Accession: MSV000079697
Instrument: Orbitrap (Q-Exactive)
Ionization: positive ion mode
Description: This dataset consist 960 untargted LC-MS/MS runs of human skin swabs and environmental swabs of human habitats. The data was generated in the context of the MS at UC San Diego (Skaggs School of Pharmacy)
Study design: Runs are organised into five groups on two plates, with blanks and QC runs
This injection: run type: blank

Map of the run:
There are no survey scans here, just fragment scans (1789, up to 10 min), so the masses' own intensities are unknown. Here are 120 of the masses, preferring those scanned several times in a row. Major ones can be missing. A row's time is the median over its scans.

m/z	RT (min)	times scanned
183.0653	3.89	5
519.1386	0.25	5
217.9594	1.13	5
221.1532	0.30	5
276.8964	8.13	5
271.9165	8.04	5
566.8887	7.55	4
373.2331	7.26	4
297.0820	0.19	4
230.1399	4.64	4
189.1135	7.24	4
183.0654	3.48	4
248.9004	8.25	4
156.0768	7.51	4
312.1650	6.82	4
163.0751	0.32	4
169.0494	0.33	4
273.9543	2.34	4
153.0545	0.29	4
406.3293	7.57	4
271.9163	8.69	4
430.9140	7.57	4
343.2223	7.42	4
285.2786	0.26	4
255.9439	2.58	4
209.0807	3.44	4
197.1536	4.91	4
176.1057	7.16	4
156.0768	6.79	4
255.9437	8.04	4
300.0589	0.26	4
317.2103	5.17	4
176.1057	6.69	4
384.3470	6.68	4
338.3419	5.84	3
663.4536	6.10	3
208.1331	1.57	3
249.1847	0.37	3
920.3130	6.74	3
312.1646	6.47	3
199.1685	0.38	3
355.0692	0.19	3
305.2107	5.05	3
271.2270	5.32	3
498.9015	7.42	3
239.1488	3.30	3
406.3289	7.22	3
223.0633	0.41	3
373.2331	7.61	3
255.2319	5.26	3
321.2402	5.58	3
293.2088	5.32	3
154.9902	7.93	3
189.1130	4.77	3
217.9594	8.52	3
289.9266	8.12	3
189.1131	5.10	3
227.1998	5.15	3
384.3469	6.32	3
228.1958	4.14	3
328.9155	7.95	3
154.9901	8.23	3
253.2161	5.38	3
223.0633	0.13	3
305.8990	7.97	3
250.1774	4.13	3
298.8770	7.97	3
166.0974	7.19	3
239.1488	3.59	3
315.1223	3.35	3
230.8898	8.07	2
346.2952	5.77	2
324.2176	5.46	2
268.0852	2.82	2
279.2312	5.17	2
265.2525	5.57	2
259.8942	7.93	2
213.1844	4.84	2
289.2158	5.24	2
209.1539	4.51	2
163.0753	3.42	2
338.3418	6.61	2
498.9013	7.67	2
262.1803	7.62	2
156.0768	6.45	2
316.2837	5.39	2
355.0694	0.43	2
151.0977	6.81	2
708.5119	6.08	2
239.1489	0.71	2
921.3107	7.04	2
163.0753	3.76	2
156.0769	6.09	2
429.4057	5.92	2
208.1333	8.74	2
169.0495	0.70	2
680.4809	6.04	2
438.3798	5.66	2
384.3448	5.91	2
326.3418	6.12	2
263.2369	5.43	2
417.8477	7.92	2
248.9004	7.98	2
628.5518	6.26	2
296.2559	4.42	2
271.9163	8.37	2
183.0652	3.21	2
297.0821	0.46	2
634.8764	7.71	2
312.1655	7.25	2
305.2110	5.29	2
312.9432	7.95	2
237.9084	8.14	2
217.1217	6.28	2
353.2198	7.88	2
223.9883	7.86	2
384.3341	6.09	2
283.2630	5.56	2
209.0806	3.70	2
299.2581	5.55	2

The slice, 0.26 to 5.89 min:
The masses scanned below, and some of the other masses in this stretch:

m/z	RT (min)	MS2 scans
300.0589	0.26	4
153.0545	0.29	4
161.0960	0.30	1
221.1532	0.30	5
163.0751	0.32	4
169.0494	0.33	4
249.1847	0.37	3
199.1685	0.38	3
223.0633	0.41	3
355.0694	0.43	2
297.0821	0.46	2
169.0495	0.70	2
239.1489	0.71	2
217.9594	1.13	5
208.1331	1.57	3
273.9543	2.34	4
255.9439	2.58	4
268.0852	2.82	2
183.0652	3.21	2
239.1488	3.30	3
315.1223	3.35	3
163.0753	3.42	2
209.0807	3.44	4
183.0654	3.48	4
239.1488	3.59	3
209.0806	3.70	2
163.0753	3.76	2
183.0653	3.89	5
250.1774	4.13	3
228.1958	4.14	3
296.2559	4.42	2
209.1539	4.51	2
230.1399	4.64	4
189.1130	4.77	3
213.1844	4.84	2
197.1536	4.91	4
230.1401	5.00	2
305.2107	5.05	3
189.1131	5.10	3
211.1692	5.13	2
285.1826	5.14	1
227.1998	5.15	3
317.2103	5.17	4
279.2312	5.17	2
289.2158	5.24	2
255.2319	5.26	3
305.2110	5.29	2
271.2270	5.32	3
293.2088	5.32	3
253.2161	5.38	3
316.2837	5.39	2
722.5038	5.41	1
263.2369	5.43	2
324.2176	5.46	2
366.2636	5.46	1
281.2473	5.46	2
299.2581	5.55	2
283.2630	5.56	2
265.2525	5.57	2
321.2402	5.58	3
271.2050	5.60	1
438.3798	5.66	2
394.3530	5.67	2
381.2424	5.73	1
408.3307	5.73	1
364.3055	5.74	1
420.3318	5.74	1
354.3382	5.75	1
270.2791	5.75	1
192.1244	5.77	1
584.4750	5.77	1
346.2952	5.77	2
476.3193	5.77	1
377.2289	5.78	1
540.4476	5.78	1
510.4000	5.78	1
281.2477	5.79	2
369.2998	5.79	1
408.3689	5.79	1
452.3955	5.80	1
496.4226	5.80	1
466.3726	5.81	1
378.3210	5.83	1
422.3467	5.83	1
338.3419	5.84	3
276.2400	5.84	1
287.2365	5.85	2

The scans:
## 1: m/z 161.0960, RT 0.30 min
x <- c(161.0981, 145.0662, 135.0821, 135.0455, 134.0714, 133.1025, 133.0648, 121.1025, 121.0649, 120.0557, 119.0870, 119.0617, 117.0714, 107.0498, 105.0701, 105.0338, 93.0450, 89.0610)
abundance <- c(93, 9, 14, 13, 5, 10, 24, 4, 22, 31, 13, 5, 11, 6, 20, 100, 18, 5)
Composition C11H13O+; not identified further. Estimated probability 0.94.
Fragment ions: m/z 105.0338 C7H5O+; m/z 105.0701 C8H9+; m/z 107.0498 C7H7O+; m/z 121.0649 C8H9O+; m/z 133.0648 C9H9O+; m/z 133.1025 C10H13+; m/z 145.0662 C10H9O+; m/z 161.0981 precursor

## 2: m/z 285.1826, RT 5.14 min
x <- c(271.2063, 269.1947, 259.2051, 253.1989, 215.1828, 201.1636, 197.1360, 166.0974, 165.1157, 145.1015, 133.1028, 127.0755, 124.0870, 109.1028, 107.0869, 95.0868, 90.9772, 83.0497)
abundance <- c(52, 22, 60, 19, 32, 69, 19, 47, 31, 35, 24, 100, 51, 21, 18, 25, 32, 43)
Composition C17H26NaO2+; not identified further. This ion alone may not settle the call. Estimated probability 0.94.
Fragment ions: m/z 83.0497 C5H7O+; m/z 95.0868 C7H11+; m/z 127.0755 C7H11O2+; m/z 145.1015 C11H13+; m/z 201.1636 C15H21+

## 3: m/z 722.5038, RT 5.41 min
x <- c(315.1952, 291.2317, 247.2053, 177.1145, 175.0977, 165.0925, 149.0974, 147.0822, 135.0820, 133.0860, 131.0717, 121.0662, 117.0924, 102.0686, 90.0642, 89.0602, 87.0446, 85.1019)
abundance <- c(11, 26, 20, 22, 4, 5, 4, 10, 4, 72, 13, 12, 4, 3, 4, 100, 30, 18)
Composition C37H72NO12+; not identified further. Estimated probability 0.98.
Fragment ions: m/z 85.1019 C6H13+; m/z 87.0446 C4H7O2+; m/z 89.0602 C4H9O2+; m/z 133.0860 C6H13O3+; m/z 165.0925 C10H13O2+; m/z 177.1145 C11H15NO+•; m/z 247.2053 C17H27O+; m/z 291.2317 C19H31O2+; m/z 315.1952 C20H27O3+

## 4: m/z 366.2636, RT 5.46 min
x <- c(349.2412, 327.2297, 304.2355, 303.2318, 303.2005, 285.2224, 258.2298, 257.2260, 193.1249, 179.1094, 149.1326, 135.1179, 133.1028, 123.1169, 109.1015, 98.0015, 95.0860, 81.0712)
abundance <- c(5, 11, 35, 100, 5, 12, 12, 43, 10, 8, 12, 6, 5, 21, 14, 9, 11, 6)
C21H36NO4+; most likely C21H32O4 as [M+NH4]+. No structure assigned. Estimated probability 0.99.
Fragment ions: m/z 95.0860 C7H11+; m/z 109.1015 C8H13+; m/z 123.1169 C9H15+; m/z 135.1179 C10H15+; m/z 149.1326 C11H17+; m/z 257.2260 C19H29+; m/z 285.2224 C20H29O+; m/z 303.2318 C20H31O2+

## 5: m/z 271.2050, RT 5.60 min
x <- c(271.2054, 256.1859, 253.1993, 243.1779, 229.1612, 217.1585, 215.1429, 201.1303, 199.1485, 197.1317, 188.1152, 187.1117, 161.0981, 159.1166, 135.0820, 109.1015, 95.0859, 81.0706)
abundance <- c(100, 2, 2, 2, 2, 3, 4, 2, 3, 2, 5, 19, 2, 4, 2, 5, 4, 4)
Composition C19H27O+; not identified further. Estimated probability 1.00.
Fragment ions: m/z 81.0706 C6H9+; m/z 95.0859 C7H11+; m/z 109.1015 C8H13+; m/z 159.1166 C12H15+; m/z 187.1117 C13H15O+; m/z 199.1485 C15H19+; m/z 215.1429 C15H19O+; m/z 217.1585 C15H21O+; m/z 271.2054 precursor

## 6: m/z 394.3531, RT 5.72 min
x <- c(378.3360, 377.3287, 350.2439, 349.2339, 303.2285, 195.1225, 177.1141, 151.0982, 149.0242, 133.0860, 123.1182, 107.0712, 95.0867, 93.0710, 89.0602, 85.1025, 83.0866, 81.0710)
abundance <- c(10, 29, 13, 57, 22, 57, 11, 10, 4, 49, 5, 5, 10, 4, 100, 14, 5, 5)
C21H48NO5+; most likely C21H44O5 as [M+NH4]+. No structure assigned. Estimated probability 0.93.
Candidates for C21H44O5 [M+NH4]+, with the chance of each: 2-[2-[2-(2-tridecoxyethoxy)ethoxy]ethoxy]ethanol, CCCCCCCCCCCCCOCCOCCOCCOCCO (0.21); something else (0.79)
Fragment ions: m/z 81.0710 C6H9+; m/z 83.0866 C6H11+; m/z 93.0710 C7H9+; m/z 95.0867 C7H11+; m/z 107.0712 C4H11O3+; m/z 123.1182 C9H15+; m/z 195.1225 C8H19O5+; m/z 377.3287 C21H45O5+

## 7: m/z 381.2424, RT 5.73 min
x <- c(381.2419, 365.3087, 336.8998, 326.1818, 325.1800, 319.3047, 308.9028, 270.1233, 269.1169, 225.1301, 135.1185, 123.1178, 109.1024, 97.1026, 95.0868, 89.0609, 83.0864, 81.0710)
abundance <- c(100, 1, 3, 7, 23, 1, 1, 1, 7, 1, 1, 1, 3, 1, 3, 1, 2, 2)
Losses from the precursor: C4H8 to 325.1800. By mass alone: 123.1178 C9H15+, 83.0864 C6H11+.

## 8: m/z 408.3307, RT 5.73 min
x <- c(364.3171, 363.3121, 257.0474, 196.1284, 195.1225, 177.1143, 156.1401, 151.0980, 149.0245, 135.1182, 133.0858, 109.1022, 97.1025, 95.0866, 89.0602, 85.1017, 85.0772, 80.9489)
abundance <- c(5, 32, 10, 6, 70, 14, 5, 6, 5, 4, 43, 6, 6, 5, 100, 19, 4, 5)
Tentatively 2-[2-[2-(2-dodecoxyethoxy)ethoxy]ethoxy]ethyl formate, CCCCCCCCCCCCOCCOCCOCCOCCOC=O or a related isomer (C21H42O6, [M+NH4]+). Estimated probability 0.54. Class: Carboxylic acids and derivatives.
Fragment ions: m/z 85.1017 C6H13+; m/z 95.0866 C7H11+; m/z 109.1022 C8H13+; m/z 135.1182 C10H15+; m/z 195.1225 C8H19O5+; m/z 363.3121 C20H43O5+

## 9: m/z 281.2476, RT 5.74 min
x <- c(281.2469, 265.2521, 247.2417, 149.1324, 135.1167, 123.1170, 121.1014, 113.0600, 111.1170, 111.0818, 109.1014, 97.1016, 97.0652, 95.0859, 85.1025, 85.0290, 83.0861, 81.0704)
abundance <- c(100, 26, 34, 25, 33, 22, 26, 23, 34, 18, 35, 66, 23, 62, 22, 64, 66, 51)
Composition C18H33O2+; not identified further. Estimated probability 1.00.
Fragment ions: m/z 81.0704 C6H9+; m/z 83.0861 C6H11+; m/z 85.0290 C4H5O2+; m/z 95.0859 C7H11+; m/z 97.0652 C6H9O+; m/z 97.1016 C7H13+; m/z 109.1014 C8H13+; m/z 111.1170 C8H15+; m/z 113.0600 C6H9O2+; m/z 121.1014 C9H13+; m/z 123.1170 C9H15+; m/z 135.1167 C10H15+; m/z 149.1324 C11H17+; m/z 281.2469 precursor

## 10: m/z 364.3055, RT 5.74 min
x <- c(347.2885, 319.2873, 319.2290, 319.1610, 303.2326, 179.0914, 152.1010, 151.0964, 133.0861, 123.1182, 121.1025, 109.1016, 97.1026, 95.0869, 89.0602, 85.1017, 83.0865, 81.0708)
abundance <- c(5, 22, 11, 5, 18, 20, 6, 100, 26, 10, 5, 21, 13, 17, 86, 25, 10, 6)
Tentatively 2-[2-(2-dodecoxyethoxy)ethoxy]ethyl formate, CCCCCCCCCCCCOCCOCCOCCOC=O or a related isomer (C19H38O5, [M+NH4]+). Estimated probability 0.59.
Fragment ions: m/z 81.0708 C6H9+; m/z 83.0865 C6H11+; m/z 85.1017 C6H13+; m/z 109.1016 C8H13+; m/z 121.1025 C9H13+; m/z 151.0964 C6H15O4+; m/z 179.0914 C7H15O5+

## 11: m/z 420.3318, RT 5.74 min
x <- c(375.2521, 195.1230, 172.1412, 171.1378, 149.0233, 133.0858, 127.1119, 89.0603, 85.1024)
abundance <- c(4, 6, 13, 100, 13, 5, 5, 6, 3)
Likely Triethylene glycol bis(2-ethylhexanoate), CCCCC(CC)C(=O)OCCOCCOCCOC(=O)C(CC)CCCC (C22H42O6, [M+NH4]+). This scan alone may not settle the call. Estimated probability 0.80.
Candidates for C22H42O6 [M+NH4]+, with the chance of each: Triethylene glycol bis(2-ethylhexanoate), CCCCC(CC)C(=O)OCCOCCOCCOC(=O)C(CC)CCCC (0.80); something else (0.20)
Fragment ions: m/z 127.1119 C8H15O+ (piece *C(=O)C(CC)CCCC); m/z 171.1378 C10H19O2+ (piece *CCOC(=O)C(CC)CCCC); m/z 195.1230 C8H19O5+

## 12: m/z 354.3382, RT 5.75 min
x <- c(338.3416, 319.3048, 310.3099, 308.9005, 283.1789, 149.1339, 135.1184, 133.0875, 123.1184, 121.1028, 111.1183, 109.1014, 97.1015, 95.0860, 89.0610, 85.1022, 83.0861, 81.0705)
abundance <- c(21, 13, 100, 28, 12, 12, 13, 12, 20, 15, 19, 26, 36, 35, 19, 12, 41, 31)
By mass alone: 109.1014 C8H13+, 97.1015 C7H13+, 95.0860 C7H11+, 85.1022 C6H13+, 83.0861 C6H11+, 81.0705 C6H9+.

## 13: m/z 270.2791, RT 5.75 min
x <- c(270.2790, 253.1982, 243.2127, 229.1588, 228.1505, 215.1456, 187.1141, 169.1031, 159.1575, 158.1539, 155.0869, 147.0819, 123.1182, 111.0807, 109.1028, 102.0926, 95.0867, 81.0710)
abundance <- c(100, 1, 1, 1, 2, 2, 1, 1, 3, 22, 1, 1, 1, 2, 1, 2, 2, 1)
C17H36NO+; most likely C17H35NO as [M+H]+. No structure assigned. Estimated probability 0.88.
Candidates for C17H35NO [M+H]+, with the chance of each: N-octylnonanamide, CCCCCCCCNC(=O)CCCCCCCC (0.27); 7-methyl-N-octyloctanamide, CCCCCCCCNC(=O)CCCCCC(C)C (0.04); something else (0.69)
Fragment ions: m/z 81.0710 C6H9+; m/z 95.0867 C7H11+; m/z 102.0926 C5H12NO+; m/z 111.0807 C7H11O+; m/z 123.1182 C9H15+; m/z 158.1539 C9H20NO+; m/z 270.2790 precursor

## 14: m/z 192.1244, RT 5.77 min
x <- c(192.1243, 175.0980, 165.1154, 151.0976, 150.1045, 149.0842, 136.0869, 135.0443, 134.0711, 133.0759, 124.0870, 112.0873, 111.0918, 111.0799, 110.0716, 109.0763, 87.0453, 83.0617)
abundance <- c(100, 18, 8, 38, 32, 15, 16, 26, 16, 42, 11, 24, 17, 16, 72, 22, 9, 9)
Composition C9H14N5+; not identified further. Estimated probability 1.00.
Fragment ions: m/z 109.0763 C6H9N2+; m/z 110.0716 C5H8N3+; m/z 111.0918 C6H11N2+; m/z 112.0873 C5H10N3+; m/z 124.0870 C6H10N3+; m/z 133.0759 C8H9N2+; m/z 134.0711 C7H8N3+; m/z 136.0869 C7H10N3+; m/z 151.0976 C7H11N4+; m/z 175.0980 C9H11N4+; m/z 192.1243 precursor

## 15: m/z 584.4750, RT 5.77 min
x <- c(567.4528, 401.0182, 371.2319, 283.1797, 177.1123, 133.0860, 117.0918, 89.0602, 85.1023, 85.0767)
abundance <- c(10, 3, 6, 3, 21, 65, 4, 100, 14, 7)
Tentatively CCCCCCCCCCCCCCOCCOCCOCCOCCOCCOCCOCCOCCO or a related isomer (C30H62O9, [M+NH4]+). Estimated probability 0.63.
Fragment ions: m/z 85.1023 C6H13+; m/z 89.0602 C4H9O2+; m/z 133.0860 C6H13O3+; m/z 177.1123 C8H17O4+

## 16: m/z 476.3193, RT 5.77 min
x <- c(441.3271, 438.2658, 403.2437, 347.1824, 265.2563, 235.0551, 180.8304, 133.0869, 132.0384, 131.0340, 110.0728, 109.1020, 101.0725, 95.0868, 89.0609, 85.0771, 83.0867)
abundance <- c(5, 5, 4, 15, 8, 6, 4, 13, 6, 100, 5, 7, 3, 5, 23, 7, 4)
Ion formula probably C22H47NNaO8+. This ion alone may not settle the call. Estimated probability 0.62.
Fragment ions: m/z 83.0867 C6H11+; m/z 89.0609 C4H9O2+; m/z 95.0868 C7H11+; m/z 109.1020 C8H13+; m/z 131.0340 C5H7O4+; m/z 133.0869 C6H13O3+

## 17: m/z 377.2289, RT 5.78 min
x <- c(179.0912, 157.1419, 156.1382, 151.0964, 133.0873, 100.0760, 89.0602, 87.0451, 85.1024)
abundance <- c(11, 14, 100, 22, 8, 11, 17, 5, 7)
Ion formula probably C20H34NaO5+. This ion alone may not settle the call. Much of the strong signal is not assigned to this ion.

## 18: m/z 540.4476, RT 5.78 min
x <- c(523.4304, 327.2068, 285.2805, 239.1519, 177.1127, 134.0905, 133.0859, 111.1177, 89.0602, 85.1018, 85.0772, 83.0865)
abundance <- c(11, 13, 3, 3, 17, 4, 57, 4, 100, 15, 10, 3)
Tentatively CCCCCCCCCCCCCCOCCOCCOCCOCCOCCOCCOCCO or a related isomer (C28H58O8, [M+NH4]+). Estimated probability 0.58.
Fragment ions: m/z 85.1018 C6H13+

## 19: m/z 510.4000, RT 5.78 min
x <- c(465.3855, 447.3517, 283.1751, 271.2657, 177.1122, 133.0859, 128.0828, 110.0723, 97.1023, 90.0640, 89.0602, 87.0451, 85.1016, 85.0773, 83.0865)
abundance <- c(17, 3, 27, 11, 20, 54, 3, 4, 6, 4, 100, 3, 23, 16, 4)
C26H56NO8+; most likely C26H52O8 as [M+NH4]+. No structure assigned. This scan alone may not settle the call. Estimated probability 0.89.
Candidates for C26H52O8 [M+NH4]+, with the chance of each: CCCCCCCCCCCCCCOCCOCCOCCOCCOCCOCC(=O)O (0.10); something else (0.90)
Fragment ions: m/z 85.1016 C6H13+; m/z 89.0602 C4H9O2+; m/z 97.1023 C7H13+; m/z 133.0859 C6H13O3+; m/z 177.1122 C8H17O4+; m/z 283.1751 C12H27O7+

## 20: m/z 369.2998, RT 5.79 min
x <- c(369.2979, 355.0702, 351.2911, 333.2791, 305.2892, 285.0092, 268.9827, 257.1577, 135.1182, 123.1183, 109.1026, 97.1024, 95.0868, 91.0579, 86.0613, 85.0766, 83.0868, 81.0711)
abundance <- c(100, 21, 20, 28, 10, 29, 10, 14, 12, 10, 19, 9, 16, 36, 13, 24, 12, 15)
Losses from the precursor: H2O to 351.2911, 2 H2O to 333.2791. By mass alone: 85.0766 C4H9N2+.

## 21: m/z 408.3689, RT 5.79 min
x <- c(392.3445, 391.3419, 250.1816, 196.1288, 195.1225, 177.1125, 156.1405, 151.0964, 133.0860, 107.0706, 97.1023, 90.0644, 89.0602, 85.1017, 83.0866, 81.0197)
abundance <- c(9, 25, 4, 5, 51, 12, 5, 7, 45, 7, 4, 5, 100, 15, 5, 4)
Tentatively 2-[2-[2-(2-tetradecoxyethoxy)ethoxy]ethoxy]ethanol, CCCCCCCCCCCCCCOCCOCCOCCOCCO or a related isomer (C22H46O5, [M+NH4]+). Estimated probability 0.69.
Fragment ions: m/z 83.0866 C6H11+; m/z 85.1017 C6H13+; m/z 107.0706 C4H11O3+; m/z 151.0964 C6H15O4+; m/z 195.1225 C8H19O5+; m/z 391.3419 C22H47O5+

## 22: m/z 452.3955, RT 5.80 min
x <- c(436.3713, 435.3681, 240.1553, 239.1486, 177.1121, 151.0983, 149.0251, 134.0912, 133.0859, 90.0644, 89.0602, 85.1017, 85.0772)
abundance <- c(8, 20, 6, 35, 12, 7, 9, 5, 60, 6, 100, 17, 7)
Tentatively CCCCCCCCCCCCCCOCCOCCOCCOCCOCCO or a related isomer (C24H50O6, [M+NH4]+). Estimated probability 0.55. Class: Organooxygen compounds.
Fragment ions: m/z 85.1017 C6H13+; m/z 239.1486 C10H23O6+; m/z 435.3681 C24H51O6+

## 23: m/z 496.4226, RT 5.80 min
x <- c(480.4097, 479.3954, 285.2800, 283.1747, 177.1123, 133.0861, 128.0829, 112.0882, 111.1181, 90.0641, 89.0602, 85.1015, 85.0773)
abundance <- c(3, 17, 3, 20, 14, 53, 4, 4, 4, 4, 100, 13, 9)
Tentatively 3,6,9,12,15,18-Hexaoxadotriacontan-1-ol, CCCCCCCCCCCCCCOCCOCCOCCOCCOCCOCCO or a related isomer (C26H54O7, [M+NH4]+). Estimated probability 0.58. Class: Organooxygen compounds.
Fragment ions: m/z 85.1015 C6H13+; m/z 111.1181 C8H15+; m/z 283.1747 C12H27O7+; m/z 479.3954 C26H55O7+

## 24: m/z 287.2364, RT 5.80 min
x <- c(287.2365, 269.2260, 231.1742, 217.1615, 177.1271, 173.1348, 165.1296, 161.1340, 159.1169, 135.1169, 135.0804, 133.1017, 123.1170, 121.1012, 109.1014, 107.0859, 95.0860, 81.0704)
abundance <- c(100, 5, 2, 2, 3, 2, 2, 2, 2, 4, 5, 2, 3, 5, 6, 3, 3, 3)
Composition C20H31O+; not identified further. Estimated probability 1.00.
Fragment ions: m/z 81.0704 C6H9+; m/z 95.0860 C7H11+; m/z 107.0859 C8H11+; m/z 109.1014 C8H13+; m/z 121.1012 C9H13+; m/z 123.1170 C9H15+; m/z 133.1017 C10H13+; m/z 135.0804 C9H11O+; m/z 135.1169 C10H15+; m/z 159.1169 C12H15+; m/z 177.1271 C12H17O+; m/z 231.1742 C16H23O+; m/z 269.2260 C20H29+; m/z 287.2365 precursor

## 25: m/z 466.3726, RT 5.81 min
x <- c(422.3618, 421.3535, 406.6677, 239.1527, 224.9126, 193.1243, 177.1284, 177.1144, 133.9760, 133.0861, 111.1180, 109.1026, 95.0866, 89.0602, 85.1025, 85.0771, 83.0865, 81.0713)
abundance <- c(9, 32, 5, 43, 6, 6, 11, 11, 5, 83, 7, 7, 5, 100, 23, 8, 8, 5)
Composition C24H52NO7+; not identified further. Estimated probability 0.97.
Fragment ions: m/z 83.0865 C6H11+; m/z 95.0866 C7H11+; m/z 111.1180 C8H15+; m/z 177.1284 C12H17O+; m/z 239.1527 C13H21NO3+•; m/z 421.3535 C23H49O6+

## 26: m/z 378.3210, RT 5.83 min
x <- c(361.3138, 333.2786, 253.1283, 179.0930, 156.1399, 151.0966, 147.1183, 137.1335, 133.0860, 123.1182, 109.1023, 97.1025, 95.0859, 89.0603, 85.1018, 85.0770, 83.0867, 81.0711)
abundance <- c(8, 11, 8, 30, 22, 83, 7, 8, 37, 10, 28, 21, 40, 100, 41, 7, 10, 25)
C20H44NO5+; most likely C20H40O5 as [M+NH4]+. No structure assigned. Estimated probability 0.80.
Fragment ions: m/z 81.0711 C6H9+; m/z 83.0867 C6H11+; m/z 85.1018 C6H13+; m/z 95.0859 C7H11+; m/z 97.1025 C7H13+; m/z 109.1023 C8H13+; m/z 123.1182 C9H15+; m/z 137.1335 C10H17+; m/z 151.0966 C6H15O4+

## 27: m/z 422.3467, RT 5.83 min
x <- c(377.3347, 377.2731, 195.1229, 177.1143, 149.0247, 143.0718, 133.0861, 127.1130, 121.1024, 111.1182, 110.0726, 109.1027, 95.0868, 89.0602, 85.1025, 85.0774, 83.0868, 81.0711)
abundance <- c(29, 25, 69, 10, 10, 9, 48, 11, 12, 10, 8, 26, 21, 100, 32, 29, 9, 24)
C22H48NO6+; most likely C22H44O6 as [M+NH4]+. No structure assigned. This scan alone may not settle the call. Estimated probability 0.86.
Fragment ions: m/z 81.0711 C6H9+; m/z 83.0868 C6H11+; m/z 95.0868 C7H11+; m/z 121.1024 C9H13+; m/z 127.1130 C8H15O+; m/z 195.1229 C8H19O5+

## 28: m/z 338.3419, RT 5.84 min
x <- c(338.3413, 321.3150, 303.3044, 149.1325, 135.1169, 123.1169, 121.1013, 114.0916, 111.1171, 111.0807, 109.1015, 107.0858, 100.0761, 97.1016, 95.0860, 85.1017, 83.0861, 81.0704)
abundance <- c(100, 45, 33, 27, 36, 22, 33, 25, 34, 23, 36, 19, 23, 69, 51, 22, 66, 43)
Composition C22H44NO+; not identified further. Estimated probability 1.00.
Fragment ions: m/z 81.0704 C6H9+; m/z 83.0861 C6H11+; m/z 85.1017 C6H13+; m/z 95.0860 C7H11+; m/z 97.1016 C7H13+; m/z 100.0761 C5H10NO+; m/z 107.0858 C8H11+; m/z 109.1015 C8H13+; m/z 111.0807 C7H11O+; m/z 111.1171 C8H15+; m/z 114.0916 C6H12NO+; m/z 121.1013 C9H13+; m/z 123.1169 C9H15+; m/z 135.1169 C10H15+; m/z 149.1325 C11H17+; m/z 303.3044 C22H39+; m/z 321.3150 C22H41O+; m/z 338.3413 precursor

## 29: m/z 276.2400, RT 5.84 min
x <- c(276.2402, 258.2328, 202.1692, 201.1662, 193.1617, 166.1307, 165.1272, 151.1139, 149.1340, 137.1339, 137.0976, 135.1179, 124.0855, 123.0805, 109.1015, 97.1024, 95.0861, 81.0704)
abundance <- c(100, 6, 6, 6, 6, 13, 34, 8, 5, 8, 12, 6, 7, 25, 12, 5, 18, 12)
By mass alone: 109.1015 C8H13+, 95.0861 C7H11+, 81.0704 C6H9+.

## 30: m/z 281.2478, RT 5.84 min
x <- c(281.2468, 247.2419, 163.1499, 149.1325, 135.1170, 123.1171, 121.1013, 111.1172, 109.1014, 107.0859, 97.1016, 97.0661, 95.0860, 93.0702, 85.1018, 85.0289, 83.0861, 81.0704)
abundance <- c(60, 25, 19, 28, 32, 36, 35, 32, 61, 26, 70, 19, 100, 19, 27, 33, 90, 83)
Composition C18H33O2+; not identified further. Estimated probability 1.00.
Fragment ions: m/z 81.0704 C6H9+; m/z 83.0861 C6H11+; m/z 85.0289 C4H5O2+; m/z 85.1018 C6H13+; m/z 93.0702 C7H9+; m/z 95.0860 C7H11+; m/z 97.1016 C7H13+; m/z 107.0859 C8H11+; m/z 109.1014 C8H13+; m/z 111.1172 C8H15+; m/z 121.1013 C9H13+; m/z 123.1171 C9H15+; m/z 135.1170 C10H15+; m/z 149.1325 C11H17+; m/z 281.2468 precursor

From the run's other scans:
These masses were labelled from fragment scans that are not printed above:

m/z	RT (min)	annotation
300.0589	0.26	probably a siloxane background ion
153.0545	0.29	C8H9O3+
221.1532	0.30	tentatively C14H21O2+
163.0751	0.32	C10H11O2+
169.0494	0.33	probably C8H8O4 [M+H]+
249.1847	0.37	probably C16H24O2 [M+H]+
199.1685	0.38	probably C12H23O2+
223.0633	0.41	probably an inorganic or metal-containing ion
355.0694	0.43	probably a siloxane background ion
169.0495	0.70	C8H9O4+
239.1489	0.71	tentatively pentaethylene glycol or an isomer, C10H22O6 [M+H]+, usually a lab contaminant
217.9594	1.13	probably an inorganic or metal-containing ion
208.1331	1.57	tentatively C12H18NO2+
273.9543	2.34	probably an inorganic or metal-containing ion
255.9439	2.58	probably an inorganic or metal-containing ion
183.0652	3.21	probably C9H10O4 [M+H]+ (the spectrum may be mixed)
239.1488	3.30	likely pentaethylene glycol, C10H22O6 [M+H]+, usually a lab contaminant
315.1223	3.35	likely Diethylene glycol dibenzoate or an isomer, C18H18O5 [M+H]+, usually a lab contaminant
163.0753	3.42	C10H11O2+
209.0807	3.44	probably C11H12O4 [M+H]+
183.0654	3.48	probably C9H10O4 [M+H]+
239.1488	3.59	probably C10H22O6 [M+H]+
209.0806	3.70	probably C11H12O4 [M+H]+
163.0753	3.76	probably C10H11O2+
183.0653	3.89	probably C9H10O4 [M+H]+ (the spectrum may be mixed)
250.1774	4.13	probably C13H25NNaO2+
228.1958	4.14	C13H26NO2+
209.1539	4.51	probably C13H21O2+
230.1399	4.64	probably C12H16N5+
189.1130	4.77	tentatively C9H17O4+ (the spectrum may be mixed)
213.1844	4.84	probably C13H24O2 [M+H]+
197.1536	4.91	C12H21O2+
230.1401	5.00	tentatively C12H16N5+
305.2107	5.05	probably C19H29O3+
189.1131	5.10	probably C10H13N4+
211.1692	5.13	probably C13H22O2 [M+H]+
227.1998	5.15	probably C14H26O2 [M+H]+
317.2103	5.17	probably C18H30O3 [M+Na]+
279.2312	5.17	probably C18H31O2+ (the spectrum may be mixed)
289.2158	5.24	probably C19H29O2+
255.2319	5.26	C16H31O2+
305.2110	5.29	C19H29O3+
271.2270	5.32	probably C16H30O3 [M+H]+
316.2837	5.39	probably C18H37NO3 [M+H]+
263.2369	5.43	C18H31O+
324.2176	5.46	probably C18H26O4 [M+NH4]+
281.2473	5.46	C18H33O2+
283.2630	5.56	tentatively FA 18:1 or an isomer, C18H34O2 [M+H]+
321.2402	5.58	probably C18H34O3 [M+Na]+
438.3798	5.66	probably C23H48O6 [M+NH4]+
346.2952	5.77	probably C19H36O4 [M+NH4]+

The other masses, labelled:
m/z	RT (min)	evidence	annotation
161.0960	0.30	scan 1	C11H13O+
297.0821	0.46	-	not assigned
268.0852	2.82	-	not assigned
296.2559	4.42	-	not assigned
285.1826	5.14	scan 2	probably C17H26NaO2+
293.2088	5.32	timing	probably [M+Na]+ of the molecule that gives 271.2270 (C16H30O3)
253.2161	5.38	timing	probably [M+H-H2O]+ of the molecule that gives 271.2270 (C16H30O3)
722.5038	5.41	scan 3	C37H72NO12+, in a PEG-type series, so probably a contaminant
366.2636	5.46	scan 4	probably C21H32O4 [M+NH4]+
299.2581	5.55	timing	probably [M+H]+ of the molecule that gives 321.2402 (C18H34O3)
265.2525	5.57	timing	probably [M+H-H2O]+ of the molecule that gives 283.2630 (tentatively FA 18:1 or an isomer)
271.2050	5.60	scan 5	C19H27O+
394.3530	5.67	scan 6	probably C21H44O5 [M+NH4]+
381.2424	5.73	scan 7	not assigned
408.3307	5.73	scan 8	tentatively 2-[2-[2-(2-dodecoxyethoxy)ethoxy]ethoxy]ethyl formate or an isomer, C21H42O6 [M+NH4]+, usually a lab contaminant
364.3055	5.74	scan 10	tentatively 2-[2-(2-dodecoxyethoxy)ethoxy]ethyl formate or an isomer, C19H38O5 [M+NH4]+, usually a lab contaminant
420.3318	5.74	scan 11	likely Triethylene glycol bis(2-ethylhexanoate), C22H42O6 [M+NH4]+, usually a lab contaminant
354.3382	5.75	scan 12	not assigned
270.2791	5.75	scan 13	probably C17H35NO [M+H]+
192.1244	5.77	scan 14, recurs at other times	C9H14N5+ (perhaps background, or a peak's tail)
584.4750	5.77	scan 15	tentatively CCCCCCCCCCCCCCOCCOCCOCCOCCOCCOCCOCCOCCO or an isomer, C30H62O9 [M+NH4]+, usually a lab contaminant
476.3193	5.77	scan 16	tentatively C22H47NNaO8+
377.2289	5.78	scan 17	tentatively C20H34NaO5+ (the spectrum may be mixed)
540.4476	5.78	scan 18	tentatively CCCCCCCCCCCCCCOCCOCCOCCOCCOCCOCCOCCO or an isomer, C28H58O8 [M+NH4]+, usually a lab contaminant
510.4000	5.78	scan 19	probably C26H52O8 [M+NH4]+
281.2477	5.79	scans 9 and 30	C18H33O2+
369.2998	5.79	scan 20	not assigned
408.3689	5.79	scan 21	tentatively 2-[2-[2-(2-tetradecoxyethoxy)ethoxy]ethoxy]ethanol or an isomer, C22H46O5 [M+NH4]+, usually a lab contaminant
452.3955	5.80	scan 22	tentatively CCCCCCCCCCCCCCOCCOCCOCCOCCOCCO or an isomer, C24H50O6 [M+NH4]+, usually a lab contaminant
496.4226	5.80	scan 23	tentatively 3,6,9,12,15,18-Hexaoxadotriacontan-1-ol or an isomer, C26H54O7 [M+NH4]+, usually a lab contaminant
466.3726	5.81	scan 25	C24H52NO7+
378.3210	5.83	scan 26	probably C20H40O5 [M+NH4]+
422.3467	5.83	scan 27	probably C22H44O6 [M+NH4]+
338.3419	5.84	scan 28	C22H44NO+
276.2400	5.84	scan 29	not assigned
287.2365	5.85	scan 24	C20H31O+

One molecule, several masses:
- At 5.32 min, 3 masses probably come from one molecule, C16H30O3: 271.2270 [M+H]+, 293.2088 [M+Na]+ and 253.2161 [M+H-H2O]+.
- At 5.56 min, 2 masses probably come from one molecule, tentatively FA 18:1 or an isomer (C18H34O2): 283.2630 [M+H]+ and 265.2525 [M+H-H2O]+.
- At 5.58 min, 2 masses probably come from one molecule, C18H34O3: 321.2402 [M+Na]+ and 299.2581 [M+H]+.